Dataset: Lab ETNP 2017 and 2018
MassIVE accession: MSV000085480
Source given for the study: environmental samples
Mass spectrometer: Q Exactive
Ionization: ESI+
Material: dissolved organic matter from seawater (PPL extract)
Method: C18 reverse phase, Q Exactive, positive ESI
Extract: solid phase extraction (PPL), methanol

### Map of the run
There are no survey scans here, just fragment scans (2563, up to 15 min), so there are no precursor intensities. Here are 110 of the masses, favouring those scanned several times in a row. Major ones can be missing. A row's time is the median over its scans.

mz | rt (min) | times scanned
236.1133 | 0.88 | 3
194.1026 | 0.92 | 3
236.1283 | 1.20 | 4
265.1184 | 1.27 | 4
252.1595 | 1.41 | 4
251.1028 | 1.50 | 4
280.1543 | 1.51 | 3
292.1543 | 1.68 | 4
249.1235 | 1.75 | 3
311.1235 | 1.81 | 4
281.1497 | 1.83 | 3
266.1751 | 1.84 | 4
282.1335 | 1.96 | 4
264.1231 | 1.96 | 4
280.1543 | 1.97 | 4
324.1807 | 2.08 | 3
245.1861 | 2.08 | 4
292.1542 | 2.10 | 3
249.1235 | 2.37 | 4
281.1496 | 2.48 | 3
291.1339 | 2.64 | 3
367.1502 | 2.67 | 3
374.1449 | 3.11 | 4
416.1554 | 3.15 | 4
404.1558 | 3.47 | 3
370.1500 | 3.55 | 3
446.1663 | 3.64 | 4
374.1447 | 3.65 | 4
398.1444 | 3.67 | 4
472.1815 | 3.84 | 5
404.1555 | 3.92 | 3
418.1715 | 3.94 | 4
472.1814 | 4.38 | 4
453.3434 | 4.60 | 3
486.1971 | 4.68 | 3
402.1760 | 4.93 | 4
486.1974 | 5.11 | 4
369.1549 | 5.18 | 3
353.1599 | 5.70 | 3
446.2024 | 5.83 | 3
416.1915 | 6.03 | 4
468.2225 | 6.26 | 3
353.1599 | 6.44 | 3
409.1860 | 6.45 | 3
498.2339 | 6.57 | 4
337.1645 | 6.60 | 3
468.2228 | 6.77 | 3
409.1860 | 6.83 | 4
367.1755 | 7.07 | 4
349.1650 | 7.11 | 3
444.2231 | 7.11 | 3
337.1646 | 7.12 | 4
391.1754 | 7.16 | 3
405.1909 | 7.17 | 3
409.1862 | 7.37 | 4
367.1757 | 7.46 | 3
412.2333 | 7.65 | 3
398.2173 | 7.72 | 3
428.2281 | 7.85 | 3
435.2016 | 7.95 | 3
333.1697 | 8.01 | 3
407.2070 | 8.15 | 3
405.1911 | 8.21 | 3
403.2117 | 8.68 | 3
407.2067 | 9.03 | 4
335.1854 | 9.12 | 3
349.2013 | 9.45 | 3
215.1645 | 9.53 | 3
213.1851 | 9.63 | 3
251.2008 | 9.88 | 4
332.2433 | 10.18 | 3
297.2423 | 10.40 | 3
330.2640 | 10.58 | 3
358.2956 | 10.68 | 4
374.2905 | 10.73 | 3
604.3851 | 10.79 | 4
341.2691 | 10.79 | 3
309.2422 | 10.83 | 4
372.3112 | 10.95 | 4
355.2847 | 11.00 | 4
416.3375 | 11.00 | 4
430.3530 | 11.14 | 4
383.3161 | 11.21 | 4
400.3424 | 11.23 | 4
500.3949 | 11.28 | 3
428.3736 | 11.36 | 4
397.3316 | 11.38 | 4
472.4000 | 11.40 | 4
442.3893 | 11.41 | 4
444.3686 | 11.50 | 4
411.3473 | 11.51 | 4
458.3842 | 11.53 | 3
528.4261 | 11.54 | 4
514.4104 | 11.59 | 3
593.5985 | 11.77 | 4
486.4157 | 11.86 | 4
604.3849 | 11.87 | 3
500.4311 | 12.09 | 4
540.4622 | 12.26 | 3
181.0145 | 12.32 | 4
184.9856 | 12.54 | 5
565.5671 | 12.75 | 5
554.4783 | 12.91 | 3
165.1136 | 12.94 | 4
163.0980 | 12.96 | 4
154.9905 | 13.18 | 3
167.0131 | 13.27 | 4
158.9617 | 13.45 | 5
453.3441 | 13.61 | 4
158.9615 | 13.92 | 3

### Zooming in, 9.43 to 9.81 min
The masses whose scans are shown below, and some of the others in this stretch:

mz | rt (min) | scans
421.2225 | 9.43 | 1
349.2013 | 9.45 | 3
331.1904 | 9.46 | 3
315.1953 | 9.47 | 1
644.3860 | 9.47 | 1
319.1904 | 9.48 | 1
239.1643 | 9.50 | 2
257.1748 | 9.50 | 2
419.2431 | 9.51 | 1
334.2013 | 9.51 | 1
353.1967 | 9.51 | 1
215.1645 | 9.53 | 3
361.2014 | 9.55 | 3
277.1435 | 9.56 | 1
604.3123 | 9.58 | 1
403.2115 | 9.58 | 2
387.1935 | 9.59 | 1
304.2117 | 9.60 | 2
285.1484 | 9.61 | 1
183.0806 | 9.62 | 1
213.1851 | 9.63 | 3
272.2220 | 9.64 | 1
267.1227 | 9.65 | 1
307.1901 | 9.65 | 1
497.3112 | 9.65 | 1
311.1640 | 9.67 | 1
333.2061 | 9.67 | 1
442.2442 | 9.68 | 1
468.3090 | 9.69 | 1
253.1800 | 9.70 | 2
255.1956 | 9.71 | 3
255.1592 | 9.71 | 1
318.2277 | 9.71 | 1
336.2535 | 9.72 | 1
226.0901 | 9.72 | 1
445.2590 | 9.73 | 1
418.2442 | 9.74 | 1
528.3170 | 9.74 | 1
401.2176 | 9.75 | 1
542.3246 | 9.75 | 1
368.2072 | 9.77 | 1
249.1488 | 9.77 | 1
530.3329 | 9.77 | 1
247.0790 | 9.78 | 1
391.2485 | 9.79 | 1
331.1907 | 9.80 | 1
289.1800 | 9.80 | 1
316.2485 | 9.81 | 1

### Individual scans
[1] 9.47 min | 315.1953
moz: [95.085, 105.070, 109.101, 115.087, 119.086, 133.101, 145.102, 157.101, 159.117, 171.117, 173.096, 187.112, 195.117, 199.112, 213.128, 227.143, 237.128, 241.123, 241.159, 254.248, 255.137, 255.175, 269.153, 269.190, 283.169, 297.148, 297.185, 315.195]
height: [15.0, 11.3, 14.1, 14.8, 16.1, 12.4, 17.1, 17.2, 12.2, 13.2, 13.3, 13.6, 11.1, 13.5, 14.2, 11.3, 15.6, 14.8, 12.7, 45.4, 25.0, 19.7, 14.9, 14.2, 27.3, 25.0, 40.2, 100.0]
Precursor loses H2O to 297.185, CH4O to 283.169, C2H6O to 269.153, C2H4O2 to 255.175. Ion formula C20H27O3+; adduct and structure open. (p = 0.99)

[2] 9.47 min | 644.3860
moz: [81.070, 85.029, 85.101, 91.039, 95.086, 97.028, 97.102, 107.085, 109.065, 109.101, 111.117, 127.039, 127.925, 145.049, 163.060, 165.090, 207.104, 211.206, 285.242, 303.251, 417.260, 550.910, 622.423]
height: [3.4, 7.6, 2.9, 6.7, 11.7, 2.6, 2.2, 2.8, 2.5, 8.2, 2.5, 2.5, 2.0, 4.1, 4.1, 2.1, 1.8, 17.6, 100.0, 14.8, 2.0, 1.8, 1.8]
Best ion formula, uncertain: C29H58NO14+.

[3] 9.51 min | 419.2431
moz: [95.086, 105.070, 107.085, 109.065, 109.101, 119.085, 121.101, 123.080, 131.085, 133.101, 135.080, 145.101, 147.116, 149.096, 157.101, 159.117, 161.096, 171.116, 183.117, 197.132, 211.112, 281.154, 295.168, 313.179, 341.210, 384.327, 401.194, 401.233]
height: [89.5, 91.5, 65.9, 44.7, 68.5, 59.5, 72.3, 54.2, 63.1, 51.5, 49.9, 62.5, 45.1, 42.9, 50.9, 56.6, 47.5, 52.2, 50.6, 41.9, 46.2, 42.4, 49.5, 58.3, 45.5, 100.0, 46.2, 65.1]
Precursor loses H2O to 401.233. Ion formula C24H35O6+; adduct and structure open. (p = 0.97)

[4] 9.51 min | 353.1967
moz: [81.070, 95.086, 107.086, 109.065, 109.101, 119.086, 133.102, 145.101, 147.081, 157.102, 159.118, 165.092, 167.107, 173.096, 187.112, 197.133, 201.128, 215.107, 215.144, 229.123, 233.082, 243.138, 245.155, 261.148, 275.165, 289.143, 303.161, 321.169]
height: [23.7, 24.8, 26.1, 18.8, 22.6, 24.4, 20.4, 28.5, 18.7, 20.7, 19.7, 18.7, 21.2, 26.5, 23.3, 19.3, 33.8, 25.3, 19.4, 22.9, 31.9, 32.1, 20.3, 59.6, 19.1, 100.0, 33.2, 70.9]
Low-mass fragments fit 145.101 C11H13+, 119.086 C9H11+, 107.086 C8H11+, 95.086 C7H11+, 81.070 C6H9+. Formula candidates: C19H29O6+ 0.55. If right, neutral C19H28O6, [M+H]+. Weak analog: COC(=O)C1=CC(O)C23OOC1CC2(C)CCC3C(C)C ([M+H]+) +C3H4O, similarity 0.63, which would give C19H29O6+.

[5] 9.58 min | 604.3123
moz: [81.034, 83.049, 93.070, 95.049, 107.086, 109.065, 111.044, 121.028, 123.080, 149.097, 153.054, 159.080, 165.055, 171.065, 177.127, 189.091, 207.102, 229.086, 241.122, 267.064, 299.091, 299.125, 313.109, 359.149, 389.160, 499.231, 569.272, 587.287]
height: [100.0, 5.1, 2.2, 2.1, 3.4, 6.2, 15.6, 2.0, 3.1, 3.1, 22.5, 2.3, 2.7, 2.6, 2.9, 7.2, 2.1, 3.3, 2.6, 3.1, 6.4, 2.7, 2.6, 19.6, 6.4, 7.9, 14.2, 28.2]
Precursor loses NH3 to 587.287. Likely formula C32H42O10 ([M+NH4]+, ion C32H46NO10+). (p = 0.89)

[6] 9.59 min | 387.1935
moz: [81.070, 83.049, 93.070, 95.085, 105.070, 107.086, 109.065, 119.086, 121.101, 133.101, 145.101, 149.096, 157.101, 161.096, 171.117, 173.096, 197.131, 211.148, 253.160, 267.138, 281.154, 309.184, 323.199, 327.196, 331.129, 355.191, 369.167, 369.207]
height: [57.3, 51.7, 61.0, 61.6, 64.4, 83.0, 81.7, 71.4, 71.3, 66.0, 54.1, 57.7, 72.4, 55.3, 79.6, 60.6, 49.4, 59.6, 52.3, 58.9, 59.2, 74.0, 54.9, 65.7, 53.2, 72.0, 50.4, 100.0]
Likely formula C21H32O4 ([M+K]+, ion C21H32KO4+). (p = 0.81)

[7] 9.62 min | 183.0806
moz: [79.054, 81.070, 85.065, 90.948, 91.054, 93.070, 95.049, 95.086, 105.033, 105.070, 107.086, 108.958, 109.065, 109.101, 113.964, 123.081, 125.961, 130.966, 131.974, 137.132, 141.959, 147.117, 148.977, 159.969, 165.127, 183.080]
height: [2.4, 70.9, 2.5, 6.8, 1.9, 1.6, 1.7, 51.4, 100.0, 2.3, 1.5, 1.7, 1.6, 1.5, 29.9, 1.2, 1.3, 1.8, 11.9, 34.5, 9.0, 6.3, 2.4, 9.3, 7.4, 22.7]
Precursor loses C6H6 to 105.033. [M+H]+ of C13H10O, probably Benzophenone, O=C(c1ccccc1)c1ccccc1.

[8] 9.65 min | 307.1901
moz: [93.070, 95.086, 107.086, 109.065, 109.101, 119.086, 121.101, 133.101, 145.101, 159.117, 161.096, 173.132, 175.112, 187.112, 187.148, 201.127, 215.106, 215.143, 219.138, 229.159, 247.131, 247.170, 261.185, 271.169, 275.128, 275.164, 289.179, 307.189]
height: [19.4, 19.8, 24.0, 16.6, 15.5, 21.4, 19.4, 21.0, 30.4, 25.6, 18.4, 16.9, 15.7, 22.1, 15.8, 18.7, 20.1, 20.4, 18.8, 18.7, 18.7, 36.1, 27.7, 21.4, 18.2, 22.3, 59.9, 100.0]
Ion formula C18H27O4+; adduct and structure open. (p = 0.99)

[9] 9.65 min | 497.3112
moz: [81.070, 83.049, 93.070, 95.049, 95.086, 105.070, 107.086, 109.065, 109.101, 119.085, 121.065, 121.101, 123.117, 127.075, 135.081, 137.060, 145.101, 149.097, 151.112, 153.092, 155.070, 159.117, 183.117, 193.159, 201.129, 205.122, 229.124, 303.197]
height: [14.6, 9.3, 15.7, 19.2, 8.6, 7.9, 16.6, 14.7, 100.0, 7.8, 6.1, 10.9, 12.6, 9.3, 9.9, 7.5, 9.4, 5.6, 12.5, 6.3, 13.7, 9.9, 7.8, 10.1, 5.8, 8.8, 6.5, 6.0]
Likely formula C27H44O8 ([M+H]+, ion C27H45O8+). (p = 0.84)

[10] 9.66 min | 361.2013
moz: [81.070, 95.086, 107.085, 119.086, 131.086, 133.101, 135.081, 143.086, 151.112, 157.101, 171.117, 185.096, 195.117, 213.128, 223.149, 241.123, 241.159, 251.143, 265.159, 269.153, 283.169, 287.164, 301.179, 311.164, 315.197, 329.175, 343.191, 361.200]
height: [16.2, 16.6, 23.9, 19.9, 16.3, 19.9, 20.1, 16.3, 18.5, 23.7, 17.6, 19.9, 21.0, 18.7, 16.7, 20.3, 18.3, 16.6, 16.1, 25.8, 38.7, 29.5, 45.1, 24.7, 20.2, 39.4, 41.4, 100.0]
Ion formula C21H29O5+; adduct and structure open. (p = 1.00)

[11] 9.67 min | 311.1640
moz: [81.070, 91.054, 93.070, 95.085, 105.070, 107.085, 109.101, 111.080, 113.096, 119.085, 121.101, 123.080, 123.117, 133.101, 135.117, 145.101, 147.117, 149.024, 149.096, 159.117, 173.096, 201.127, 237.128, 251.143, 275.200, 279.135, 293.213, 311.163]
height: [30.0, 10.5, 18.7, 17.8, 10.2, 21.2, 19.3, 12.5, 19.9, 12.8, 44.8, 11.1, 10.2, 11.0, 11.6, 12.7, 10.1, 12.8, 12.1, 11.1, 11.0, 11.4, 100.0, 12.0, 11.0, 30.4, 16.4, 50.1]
Ion formula C20H23O3+; adduct and structure open. (p = 1.00)

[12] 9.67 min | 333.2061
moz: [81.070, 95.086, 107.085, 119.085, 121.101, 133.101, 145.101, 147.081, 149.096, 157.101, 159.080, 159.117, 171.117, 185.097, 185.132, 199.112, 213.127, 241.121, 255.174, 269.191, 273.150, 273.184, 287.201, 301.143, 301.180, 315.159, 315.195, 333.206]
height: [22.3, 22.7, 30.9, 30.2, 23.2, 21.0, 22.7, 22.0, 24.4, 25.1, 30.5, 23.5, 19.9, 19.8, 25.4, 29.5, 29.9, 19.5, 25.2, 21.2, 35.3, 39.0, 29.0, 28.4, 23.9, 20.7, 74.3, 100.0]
Ion formula C20H29O4+; adduct and structure open. (p = 0.99)

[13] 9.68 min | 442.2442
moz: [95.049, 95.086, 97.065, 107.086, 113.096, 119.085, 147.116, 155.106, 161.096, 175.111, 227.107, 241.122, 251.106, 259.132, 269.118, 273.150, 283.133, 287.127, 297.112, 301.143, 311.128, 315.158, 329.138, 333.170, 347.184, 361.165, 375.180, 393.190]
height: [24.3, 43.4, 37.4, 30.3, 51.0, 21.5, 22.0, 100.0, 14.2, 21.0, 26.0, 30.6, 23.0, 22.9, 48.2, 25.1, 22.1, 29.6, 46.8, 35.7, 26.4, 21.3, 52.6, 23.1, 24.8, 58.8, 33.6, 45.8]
Likely formula C22H32O8 ([M+NH4]+, ion C22H36NO8+). (p = 0.95)

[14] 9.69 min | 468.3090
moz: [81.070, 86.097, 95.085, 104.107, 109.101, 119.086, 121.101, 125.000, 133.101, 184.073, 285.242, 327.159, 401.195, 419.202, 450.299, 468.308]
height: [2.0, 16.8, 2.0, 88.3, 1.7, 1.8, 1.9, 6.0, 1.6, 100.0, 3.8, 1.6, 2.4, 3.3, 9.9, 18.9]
Fragments are those of a lysophosphatidylcholine. Mass fits LPC 14:0, C22H46NO7P, as [M+H]+.

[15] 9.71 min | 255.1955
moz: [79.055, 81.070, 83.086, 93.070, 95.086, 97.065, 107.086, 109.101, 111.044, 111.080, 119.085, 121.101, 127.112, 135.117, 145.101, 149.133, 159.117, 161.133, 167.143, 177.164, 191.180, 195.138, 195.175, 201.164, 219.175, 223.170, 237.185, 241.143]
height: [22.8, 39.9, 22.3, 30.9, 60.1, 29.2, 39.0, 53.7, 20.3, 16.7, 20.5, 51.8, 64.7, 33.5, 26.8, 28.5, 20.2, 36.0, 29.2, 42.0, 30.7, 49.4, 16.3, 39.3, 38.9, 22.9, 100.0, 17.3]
Ion formula C15H27O3+; adduct and structure open. (p = 0.99)

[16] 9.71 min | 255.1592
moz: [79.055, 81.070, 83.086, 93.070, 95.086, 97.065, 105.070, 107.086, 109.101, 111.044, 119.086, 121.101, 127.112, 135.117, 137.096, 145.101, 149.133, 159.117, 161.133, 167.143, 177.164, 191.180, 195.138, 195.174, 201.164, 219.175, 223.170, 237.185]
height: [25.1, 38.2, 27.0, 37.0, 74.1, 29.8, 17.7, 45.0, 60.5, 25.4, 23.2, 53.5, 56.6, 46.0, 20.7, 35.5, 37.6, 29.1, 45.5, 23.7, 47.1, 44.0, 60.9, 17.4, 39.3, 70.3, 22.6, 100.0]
Precursor loses C2H4O2 to 195.138, C6H10O4 to 109.101. Best ion formula, uncertain: C14H23O4+. May be an in-source fragment. (p = 0.54)

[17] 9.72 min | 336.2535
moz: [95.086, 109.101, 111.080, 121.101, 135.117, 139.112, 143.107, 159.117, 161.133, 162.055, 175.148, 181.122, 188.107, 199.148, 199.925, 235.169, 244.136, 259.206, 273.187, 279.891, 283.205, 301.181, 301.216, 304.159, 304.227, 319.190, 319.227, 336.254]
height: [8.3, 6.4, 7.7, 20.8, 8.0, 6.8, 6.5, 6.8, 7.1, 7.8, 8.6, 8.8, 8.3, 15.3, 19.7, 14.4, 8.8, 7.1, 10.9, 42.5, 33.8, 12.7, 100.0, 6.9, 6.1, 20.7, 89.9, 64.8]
Likely formula C20H30O3 ([M+NH4]+, ion C20H34NO3+). (p = 0.94)

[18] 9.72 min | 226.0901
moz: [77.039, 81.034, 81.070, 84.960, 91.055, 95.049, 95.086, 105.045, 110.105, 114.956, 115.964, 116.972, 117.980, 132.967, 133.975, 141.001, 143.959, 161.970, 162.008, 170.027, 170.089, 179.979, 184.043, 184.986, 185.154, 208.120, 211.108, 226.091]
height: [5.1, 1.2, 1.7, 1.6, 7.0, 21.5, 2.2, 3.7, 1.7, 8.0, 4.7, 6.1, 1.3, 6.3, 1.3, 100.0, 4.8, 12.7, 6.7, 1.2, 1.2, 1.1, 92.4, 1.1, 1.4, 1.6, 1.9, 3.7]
Likely formula C11H15NO2S ([M+H]+, ion C11H16NO2S+). (p = 0.92).
Structure candidates for C11H15NO2S [M+H]+, most likely first: N-pent-4-en-2-ylbenzenesulfonamide, C=CCC(C)NS(=O)(=O)c1ccccc1 (0.17); other (0.83)

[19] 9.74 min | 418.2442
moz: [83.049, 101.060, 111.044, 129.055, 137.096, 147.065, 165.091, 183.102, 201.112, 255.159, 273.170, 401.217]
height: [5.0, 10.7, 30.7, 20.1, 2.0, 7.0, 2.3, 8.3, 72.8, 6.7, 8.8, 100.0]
Ion formula C20H36NO8+; adduct and structure open. (p = 1.00)

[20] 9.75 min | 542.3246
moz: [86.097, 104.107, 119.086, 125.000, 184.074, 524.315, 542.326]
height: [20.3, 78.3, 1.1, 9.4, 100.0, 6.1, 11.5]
LPC 20:5, C28H48NO7P, [M+H]+; lysophosphatidylcholine by its class-specific fragments.

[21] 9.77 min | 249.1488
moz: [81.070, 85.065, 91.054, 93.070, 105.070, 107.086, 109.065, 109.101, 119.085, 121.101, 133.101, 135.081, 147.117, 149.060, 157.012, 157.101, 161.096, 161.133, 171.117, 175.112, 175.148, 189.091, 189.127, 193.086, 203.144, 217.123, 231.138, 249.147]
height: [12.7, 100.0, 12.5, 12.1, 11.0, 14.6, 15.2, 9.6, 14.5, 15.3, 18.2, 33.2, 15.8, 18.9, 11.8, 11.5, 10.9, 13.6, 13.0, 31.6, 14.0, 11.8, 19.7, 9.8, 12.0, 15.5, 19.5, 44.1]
Likely formula C15H20O3 ([M+H]+, ion C15H21O3+). (p = 0.86)

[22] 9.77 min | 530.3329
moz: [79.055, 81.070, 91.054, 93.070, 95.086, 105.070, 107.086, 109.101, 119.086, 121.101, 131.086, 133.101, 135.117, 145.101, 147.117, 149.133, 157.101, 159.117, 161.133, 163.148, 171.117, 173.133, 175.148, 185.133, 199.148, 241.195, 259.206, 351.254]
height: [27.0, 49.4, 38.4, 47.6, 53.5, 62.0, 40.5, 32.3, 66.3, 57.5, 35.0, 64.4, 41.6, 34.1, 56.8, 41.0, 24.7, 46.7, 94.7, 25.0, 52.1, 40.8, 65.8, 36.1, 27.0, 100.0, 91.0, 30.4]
Likely formula C27H44O9 ([M+NH4]+, ion C27H48NO9+). (p = 0.97)

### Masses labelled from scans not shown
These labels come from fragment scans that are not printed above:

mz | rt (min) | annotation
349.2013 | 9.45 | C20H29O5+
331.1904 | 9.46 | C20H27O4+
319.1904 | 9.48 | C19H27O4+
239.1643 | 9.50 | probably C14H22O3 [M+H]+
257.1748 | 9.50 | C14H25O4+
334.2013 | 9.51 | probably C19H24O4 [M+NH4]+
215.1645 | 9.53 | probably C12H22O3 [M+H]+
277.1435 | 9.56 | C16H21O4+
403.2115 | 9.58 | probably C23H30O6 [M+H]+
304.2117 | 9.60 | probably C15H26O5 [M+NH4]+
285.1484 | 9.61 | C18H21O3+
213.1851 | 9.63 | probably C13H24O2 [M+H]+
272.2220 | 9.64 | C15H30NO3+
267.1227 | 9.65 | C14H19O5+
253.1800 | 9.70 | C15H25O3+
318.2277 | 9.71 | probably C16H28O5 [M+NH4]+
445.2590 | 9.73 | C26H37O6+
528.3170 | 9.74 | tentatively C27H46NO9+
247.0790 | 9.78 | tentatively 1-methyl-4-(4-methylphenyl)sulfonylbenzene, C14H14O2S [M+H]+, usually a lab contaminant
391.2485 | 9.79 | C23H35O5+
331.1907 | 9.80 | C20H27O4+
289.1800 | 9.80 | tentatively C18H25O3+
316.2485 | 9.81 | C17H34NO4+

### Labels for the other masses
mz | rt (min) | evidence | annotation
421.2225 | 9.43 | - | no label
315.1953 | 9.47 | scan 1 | C20H27O3+
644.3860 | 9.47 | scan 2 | tentatively C29H58NO14+
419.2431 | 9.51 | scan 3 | C24H35O6+
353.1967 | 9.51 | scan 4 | no label
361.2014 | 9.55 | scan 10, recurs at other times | C21H29O5+ (perhaps background, or a peak's tail)
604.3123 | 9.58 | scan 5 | probably C32H42O10 [M+NH4]+
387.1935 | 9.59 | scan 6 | probably C21H32O4 [M+K]+
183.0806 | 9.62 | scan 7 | likely Benzophenone, C13H10O [M+H]+, usually a lab contaminant
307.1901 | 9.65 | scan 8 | C18H27O4+
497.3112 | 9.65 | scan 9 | probably C27H44O8 [M+H]+
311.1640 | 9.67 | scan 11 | C20H23O3+
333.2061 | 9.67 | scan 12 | C20H29O4+
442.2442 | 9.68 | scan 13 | probably C22H32O8 [M+NH4]+
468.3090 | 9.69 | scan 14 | LPC 14:0, C22H46NO7P [M+H]+
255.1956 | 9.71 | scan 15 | C15H27O3+
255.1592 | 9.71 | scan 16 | tentatively C14H23O4+
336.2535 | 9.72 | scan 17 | probably C20H30O3 [M+NH4]+
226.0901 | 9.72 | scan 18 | probably C11H15NO2S [M+H]+
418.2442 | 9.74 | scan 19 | C20H36NO8+
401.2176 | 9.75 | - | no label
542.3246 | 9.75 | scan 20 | LPC 20:5, C28H48NO7P [M+H]+
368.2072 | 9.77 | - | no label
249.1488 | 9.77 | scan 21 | probably C15H20O3 [M+H]+
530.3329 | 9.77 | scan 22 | probably C27H44O9 [M+NH4]+